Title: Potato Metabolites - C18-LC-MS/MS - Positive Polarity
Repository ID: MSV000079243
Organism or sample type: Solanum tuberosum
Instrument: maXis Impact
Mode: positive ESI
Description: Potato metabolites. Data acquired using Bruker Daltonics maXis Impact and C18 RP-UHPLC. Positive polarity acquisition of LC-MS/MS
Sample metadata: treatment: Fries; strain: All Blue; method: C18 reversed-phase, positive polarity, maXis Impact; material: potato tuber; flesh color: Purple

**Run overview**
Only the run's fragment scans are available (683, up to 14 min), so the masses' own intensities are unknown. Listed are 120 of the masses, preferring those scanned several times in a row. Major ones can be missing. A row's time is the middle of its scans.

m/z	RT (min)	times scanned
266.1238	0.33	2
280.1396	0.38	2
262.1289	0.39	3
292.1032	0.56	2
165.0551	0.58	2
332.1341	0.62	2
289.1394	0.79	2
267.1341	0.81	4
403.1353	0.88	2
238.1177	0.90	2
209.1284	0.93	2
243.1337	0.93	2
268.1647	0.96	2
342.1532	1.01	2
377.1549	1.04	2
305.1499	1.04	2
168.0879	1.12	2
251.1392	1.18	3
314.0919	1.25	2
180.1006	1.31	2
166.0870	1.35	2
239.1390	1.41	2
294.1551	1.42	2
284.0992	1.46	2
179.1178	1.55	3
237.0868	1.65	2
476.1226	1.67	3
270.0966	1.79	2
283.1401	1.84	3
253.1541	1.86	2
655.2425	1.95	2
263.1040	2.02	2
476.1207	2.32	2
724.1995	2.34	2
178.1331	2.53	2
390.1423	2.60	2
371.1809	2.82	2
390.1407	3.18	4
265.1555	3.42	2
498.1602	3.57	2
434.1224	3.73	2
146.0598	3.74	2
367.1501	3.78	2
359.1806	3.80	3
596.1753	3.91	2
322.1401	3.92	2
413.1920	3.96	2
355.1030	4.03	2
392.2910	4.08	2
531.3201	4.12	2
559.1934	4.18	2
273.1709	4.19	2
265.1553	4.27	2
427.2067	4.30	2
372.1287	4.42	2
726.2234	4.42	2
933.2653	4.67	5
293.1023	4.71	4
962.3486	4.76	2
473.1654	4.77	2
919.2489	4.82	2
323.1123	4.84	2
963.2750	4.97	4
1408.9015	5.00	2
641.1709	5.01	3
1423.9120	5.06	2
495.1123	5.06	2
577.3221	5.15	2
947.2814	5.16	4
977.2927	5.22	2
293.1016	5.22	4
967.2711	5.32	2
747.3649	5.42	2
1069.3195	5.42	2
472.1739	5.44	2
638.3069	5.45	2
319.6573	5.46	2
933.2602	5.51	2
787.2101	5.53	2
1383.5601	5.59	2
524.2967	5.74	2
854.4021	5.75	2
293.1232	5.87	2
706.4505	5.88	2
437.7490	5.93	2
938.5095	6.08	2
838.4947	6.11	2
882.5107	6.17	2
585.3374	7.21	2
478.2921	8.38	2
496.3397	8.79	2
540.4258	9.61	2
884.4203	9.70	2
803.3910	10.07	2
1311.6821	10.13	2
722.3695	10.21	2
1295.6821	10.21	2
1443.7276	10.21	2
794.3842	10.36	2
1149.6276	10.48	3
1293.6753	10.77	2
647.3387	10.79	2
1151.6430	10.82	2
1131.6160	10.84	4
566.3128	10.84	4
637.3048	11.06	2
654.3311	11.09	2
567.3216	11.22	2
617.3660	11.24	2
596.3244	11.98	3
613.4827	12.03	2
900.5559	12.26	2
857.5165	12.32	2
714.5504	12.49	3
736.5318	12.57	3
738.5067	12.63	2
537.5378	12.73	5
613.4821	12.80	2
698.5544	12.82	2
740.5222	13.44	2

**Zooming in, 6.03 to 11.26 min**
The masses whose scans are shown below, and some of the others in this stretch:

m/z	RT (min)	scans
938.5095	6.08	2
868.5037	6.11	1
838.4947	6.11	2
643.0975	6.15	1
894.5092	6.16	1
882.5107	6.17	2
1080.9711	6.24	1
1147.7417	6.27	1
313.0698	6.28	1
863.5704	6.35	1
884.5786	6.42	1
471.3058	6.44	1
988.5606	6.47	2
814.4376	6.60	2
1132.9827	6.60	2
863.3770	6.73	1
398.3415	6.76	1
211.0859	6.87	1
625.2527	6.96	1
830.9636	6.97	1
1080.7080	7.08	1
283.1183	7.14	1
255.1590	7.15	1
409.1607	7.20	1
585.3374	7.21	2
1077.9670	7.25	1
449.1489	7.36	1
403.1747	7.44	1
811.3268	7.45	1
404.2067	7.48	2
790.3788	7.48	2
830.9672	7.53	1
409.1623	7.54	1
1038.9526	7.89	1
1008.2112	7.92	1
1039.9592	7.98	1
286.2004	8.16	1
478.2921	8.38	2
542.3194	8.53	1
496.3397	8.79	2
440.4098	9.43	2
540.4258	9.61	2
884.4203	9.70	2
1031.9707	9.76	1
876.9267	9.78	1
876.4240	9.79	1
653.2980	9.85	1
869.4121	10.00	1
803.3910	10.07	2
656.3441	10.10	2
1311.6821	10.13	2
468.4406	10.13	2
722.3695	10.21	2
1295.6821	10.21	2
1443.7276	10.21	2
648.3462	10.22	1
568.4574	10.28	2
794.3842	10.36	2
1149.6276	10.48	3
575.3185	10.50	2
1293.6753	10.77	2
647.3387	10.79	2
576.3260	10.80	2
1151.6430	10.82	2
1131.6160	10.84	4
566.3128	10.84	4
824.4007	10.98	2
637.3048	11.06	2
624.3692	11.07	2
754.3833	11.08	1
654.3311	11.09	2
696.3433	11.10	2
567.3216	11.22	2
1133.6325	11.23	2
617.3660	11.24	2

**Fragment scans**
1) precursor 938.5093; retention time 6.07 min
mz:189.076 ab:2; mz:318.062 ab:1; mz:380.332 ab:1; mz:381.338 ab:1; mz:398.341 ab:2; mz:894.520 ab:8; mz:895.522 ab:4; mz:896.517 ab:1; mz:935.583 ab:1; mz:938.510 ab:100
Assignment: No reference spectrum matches. No confident formula. Mass differences fit CO2 to 894.520.

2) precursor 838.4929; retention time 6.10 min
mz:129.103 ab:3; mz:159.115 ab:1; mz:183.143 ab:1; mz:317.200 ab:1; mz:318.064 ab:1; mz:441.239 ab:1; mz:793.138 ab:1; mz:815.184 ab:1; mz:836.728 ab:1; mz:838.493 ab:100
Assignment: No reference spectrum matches. No confident formula. Low-mass fragments fit 129.103 C6H13N2O+.

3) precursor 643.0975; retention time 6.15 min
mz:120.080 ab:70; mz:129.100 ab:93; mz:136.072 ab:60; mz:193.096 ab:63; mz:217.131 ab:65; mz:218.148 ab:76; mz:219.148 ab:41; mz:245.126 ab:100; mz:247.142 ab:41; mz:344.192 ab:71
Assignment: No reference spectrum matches. No confident formula.

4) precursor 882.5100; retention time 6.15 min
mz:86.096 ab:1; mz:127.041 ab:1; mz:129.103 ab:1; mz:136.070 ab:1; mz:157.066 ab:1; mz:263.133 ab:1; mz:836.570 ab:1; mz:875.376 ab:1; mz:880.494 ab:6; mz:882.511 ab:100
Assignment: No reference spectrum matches. No confident formula. Low-mass fragments fit 129.103 C6H13N2O+, 86.096 C5H12N+.

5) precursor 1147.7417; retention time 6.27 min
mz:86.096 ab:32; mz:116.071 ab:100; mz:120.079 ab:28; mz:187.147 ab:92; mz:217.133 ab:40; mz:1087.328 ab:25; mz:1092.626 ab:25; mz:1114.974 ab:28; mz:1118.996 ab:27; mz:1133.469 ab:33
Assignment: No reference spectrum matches. No confident formula. Low-mass fragments fit 116.071 C5H10NO2+, 86.096 C5H12N+. Commonly read as 86.096 (leucine or isoleucine immonium), though other structures fit.

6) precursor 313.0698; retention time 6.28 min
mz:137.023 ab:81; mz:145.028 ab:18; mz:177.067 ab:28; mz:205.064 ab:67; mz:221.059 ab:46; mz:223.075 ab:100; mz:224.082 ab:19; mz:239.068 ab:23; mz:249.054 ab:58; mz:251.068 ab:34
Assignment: Formula C17H12O6, ion [M+H]+. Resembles 4-(3,4-dihydroxyphenyl)-6,7-dihydroxynaphthalene-2-carboxylic acid (O=C(O)c1cc(-c2ccc(O)c(O)c2)c2cc(O)c(O)cc2c1) but not peak for peak; possibly an isomer. Compound class: Benzenoids > Naphthalenes.
Assigned peaks: 249.054 = C16H9O3+; 239.068 = C15H11O3+; 223.075 = C15H11O2+; 221.059 = C15H9O2+; 205.064 = C15H9O+

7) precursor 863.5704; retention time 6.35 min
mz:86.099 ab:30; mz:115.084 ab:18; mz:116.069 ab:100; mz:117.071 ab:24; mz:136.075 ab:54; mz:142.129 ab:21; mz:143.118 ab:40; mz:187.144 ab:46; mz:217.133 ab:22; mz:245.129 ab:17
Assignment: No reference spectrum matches. No confident formula. Low-mass fragments fit 116.069 C5H10NO2+.

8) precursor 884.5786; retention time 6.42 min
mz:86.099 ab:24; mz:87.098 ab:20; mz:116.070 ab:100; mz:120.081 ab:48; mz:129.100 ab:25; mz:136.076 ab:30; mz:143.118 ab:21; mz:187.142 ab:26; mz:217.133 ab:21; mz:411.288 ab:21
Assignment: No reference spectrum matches. No confident formula. Low-mass fragments fit 120.081 C8H10N+, 116.070 C5H10NO2+. Commonly read as 120.081 (phenylalanine immonium), though other structures fit.

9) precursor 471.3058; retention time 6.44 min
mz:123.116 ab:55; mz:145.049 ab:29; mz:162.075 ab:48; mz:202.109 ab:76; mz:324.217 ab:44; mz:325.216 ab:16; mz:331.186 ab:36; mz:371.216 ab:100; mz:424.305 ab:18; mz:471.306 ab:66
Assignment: Tentative composition C24H43N2O7+.
Assigned peaks: 471.306 = C24H43N2O7+ precursor; 371.216 = C18H31N2O6+; 331.186 = C15H27N2O6+; 325.216 = C22H29O2+; 324.217 = C18H30NO4+; 202.109 = C9H16NO4+; 162.075 = C6H12NO4+; 145.049 = C6H9O4+; 123.116 = C9H15+

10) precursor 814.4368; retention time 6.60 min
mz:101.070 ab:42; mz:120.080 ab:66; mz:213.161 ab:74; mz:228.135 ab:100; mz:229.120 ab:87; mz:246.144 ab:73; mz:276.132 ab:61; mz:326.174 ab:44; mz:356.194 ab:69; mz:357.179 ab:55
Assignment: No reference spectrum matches. No confident formula. Low-mass fragments fit 101.070 C4H9N2O+.

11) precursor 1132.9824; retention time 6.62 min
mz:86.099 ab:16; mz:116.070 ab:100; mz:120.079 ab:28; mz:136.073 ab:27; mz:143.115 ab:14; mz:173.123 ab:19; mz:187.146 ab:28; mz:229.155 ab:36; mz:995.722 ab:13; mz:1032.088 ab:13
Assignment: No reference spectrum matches. No confident formula. Low-mass fragments fit 116.070 C5H10NO2+.

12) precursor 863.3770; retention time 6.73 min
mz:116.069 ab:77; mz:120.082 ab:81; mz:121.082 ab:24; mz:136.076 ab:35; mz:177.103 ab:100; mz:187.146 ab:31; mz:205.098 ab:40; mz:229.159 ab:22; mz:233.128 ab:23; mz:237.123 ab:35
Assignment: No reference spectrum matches. No confident formula. Low-mass fragments fit 136.076 C8H10NO+. Commonly read as 136.076 (tyrosine immonium), though other structures fit.

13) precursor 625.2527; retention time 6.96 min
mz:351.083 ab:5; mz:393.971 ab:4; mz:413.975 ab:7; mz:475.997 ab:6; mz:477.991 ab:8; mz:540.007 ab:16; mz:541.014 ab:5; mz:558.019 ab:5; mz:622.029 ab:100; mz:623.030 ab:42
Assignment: Tentative composition C36H37N2O8+. Some main peaks are unassigned, so the spectrum may be mixed.

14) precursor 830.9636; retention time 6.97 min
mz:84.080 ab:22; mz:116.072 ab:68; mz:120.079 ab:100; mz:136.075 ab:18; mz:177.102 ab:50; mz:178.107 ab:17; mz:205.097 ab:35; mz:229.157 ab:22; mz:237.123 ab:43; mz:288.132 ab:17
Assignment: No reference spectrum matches. No confident formula. Low-mass fragments fit 116.072 C5H10NO2+, 84.080 C5H10N+. Commonly read as 84.080 (lysine or pipecolate immonium), though other structures fit.

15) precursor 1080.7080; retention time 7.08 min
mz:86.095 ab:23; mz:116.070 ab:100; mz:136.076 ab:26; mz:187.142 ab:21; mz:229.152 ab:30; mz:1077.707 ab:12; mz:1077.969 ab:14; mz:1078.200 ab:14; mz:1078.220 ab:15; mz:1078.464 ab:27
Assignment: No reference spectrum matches. No confident formula. Low-mass fragments fit 116.070 C5H10NO2+, 86.095 C5H12N+. Commonly read as 86.095 (leucine or isoleucine immonium), though other structures fit.

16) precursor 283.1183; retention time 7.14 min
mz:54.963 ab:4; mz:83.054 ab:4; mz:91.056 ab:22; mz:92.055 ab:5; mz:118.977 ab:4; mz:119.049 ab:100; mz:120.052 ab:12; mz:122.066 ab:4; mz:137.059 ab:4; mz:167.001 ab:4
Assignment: Likely formula C14H18O6 ([M+H]+, ion C14H19O6+). This scan alone may not settle the call.
Assigned peaks: 137.059 = C8H9O2+; 119.049 = C8H7O+

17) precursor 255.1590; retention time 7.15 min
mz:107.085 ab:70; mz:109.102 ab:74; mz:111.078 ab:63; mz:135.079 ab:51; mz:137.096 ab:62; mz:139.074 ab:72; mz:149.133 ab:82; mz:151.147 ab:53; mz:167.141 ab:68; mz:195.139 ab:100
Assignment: Tentative composition C12H24NaO4+.
Assigned peaks: 195.139 = C12H19O2+; 167.141 = C9H20NaO+; 149.133 = C11H17+; 137.096 = C9H13O+; 111.078 = C5H12NaO+; 109.102 = C8H13+; 107.085 = C8H11+

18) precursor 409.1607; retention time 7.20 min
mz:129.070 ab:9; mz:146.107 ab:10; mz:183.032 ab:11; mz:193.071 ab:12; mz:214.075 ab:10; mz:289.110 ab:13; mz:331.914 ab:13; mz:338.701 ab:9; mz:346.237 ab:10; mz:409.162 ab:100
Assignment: Tentative composition C22H26NaO6+. This ion alone may not settle the call.

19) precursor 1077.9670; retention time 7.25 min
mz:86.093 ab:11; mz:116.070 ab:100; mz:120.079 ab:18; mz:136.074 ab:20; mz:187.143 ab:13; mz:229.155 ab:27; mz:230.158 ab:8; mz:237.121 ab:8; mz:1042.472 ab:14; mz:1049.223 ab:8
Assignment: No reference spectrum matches. No confident formula. Low-mass fragments fit 116.070 C5H10NO2+.

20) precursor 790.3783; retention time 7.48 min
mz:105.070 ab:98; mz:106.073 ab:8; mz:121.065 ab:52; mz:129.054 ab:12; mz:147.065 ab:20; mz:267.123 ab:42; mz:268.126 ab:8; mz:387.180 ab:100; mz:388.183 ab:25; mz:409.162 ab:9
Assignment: Likely formula C22H26O6 ([2M+NH4]+, ion C44H56NO12+). This ion alone may not settle the call.
Assigned peaks: 409.162 = C24H25O6+; 387.180 = C22H27O6+; 267.123 = C14H19O5+; 147.065 = C6H11O4+; 129.054 = C6H9O3+; 121.065 = C8H9O+; 105.070 = C8H9+

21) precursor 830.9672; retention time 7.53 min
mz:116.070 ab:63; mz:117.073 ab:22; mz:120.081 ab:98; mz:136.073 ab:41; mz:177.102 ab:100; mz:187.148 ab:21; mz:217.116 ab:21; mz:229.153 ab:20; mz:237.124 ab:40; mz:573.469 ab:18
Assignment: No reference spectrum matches. No confident formula. Low-mass fragments fit 120.081 C8H10N+, 116.070 C5H10NO2+. Commonly read as 120.081 (phenylalanine immonium), though other structures fit.

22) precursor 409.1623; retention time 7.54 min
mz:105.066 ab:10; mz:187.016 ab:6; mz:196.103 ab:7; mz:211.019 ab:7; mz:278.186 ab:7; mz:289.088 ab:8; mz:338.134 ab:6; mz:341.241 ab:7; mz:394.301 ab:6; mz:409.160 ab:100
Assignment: Appears at about the same time as scan 20, and the two masses fit one molecule, C22H26O6, as [2M+NH4]+ there and [M+Na]+ here. So this ion is probably C22H26NaO6+.

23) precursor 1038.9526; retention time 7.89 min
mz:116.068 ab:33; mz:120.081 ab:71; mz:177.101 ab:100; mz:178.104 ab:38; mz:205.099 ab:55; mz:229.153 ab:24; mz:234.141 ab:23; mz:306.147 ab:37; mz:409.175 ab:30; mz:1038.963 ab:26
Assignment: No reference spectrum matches. No confident formula. Low-mass fragments fit 120.081 C8H10N+. Commonly read as 120.081 (phenylalanine immonium), though other structures fit.

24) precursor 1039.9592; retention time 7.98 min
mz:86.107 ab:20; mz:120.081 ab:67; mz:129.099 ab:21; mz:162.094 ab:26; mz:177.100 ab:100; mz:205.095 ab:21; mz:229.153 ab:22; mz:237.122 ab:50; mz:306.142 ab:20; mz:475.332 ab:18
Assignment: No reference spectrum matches. No confident formula. Low-mass fragments fit 120.081 C8H10N+. Commonly read as 120.081 (phenylalanine immonium), though other structures fit.

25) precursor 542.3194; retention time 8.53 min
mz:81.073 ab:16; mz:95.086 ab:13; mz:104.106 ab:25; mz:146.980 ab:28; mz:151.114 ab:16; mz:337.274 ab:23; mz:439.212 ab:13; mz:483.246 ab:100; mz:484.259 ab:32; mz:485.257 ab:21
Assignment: Tentatively the lipid LPC 18:2 (C26H50NO7P, [M+Na]+).
Assigned peaks: 483.246 = C23H41NaO7P+; 104.106 = C5H14NO+; 95.086 = C7H11+

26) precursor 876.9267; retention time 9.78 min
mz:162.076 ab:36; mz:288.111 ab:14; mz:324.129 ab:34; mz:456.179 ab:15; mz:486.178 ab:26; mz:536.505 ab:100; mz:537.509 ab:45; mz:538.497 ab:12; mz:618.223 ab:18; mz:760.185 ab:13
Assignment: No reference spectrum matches. No confident formula.

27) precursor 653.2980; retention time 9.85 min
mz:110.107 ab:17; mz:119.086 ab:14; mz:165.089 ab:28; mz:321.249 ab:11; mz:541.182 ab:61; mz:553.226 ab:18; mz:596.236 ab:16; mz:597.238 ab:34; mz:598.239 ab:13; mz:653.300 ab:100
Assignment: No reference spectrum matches. No confident formula. Mass differences fit C4H8 to 597.238. Low-mass fragments fit 119.086 C9H11+.

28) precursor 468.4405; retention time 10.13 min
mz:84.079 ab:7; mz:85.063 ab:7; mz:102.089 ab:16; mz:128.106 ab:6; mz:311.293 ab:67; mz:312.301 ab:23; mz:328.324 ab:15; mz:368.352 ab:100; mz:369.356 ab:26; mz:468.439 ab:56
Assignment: Tentative composition C29H58NO3+. This scan alone may not settle the call.
Assigned peaks: 468.439 = C29H58NO3+ precursor; 368.352 = C23H46NO2+; 311.293 = C20H39O2+; 128.106 = C7H14NO+

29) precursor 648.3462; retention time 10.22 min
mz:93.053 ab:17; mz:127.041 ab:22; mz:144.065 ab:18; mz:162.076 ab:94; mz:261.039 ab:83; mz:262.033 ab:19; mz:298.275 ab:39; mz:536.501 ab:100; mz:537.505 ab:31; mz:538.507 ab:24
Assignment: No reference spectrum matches. No confident formula. Low-mass fragments fit 144.065 C6H10NO3+, 93.053 C3H9O3+.

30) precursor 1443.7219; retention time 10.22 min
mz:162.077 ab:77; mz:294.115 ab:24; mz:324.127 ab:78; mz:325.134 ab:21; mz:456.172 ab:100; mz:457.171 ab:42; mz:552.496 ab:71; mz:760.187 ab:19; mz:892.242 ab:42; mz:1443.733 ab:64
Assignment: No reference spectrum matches. No confident formula.

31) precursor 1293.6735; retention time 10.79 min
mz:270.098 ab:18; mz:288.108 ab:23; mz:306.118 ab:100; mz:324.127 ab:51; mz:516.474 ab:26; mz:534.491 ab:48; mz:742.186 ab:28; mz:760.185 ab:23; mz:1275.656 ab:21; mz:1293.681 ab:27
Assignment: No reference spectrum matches. No confident formula. Mass differences fit H2O to 1275.656.

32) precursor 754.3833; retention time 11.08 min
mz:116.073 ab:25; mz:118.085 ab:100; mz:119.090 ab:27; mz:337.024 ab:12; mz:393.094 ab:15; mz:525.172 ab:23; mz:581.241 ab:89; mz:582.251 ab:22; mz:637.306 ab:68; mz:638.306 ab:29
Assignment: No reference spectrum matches. No confident formula. Low-mass fragments fit 118.085 C5H12NO2+.

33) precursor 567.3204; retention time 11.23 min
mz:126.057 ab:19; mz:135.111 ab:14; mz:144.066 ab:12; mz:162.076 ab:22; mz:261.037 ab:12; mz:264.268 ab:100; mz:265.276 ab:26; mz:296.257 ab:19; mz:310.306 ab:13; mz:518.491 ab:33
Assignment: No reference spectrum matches. No confident formula. Low-mass fragments fit 135.111 C5H15N2O2+.

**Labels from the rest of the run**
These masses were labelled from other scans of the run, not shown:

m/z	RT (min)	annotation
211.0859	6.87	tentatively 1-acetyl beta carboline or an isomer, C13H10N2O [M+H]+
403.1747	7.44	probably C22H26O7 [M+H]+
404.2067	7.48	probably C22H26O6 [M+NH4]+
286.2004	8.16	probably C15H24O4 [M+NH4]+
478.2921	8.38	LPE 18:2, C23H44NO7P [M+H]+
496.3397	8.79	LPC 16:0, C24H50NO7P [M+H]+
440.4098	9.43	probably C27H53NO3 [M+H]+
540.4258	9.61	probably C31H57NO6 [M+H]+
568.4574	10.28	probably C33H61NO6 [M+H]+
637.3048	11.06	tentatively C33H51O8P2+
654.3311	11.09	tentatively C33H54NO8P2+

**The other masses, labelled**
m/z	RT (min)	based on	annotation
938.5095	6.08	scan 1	not assigned
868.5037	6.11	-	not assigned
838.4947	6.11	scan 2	not assigned
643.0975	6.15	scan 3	not assigned
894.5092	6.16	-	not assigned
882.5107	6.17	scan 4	not assigned
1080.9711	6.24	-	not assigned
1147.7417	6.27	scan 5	not assigned
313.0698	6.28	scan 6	tentatively 4-(3,4-dihydroxyphenyl)-6,7-dihydroxynaphthalene-2-carboxylic acid or an isomer, C17H12O6 [M+H]+
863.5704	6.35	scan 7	not assigned
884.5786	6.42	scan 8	not assigned
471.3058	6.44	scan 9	tentatively C24H43N2O7+
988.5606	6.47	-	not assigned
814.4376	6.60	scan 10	not assigned
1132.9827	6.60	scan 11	not assigned
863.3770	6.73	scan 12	not assigned
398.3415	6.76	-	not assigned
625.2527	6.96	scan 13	tentatively C36H37N2O8+ (the spectrum may be mixed)
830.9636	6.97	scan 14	not assigned
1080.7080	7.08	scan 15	not assigned
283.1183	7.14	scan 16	probably C14H18O6 [M+H]+
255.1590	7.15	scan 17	tentatively C12H24NaO4+
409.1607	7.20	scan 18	tentatively C22H26NaO6+
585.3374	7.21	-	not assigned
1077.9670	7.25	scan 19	not assigned
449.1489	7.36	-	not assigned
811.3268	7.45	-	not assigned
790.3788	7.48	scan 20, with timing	probably [2M+NH4]+ of the molecule that gives 404.2067 (C22H26O6)
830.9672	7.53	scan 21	not assigned
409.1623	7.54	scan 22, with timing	probably [M+Na]+ of the molecule that gives 404.2067 (C22H26O6)
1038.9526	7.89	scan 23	not assigned
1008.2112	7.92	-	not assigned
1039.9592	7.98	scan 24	not assigned
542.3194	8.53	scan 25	tentatively LPC 18:2, C26H50NO7P [M+Na]+
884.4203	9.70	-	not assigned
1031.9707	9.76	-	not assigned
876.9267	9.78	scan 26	not assigned
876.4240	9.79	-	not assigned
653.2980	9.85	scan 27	not assigned
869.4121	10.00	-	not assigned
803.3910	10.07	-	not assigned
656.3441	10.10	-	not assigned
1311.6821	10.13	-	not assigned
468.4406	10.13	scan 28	tentatively C29H58NO3+
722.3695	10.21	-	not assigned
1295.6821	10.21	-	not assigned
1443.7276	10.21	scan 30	not assigned
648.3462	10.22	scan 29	not assigned
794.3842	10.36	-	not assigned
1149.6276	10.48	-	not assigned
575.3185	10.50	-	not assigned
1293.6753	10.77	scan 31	not assigned
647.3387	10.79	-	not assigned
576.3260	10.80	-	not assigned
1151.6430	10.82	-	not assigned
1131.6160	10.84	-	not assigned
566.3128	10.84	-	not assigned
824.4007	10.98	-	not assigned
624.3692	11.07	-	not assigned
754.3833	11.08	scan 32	not assigned
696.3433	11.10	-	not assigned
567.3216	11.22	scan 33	not assigned
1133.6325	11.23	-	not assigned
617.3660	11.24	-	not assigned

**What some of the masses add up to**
- At 7.48 min, 3 masses probably come from one molecule, C22H26O6: 404.2067 [M+NH4]+, 409.1623 [M+Na]+ and 790.3788 [2M+NH4]+.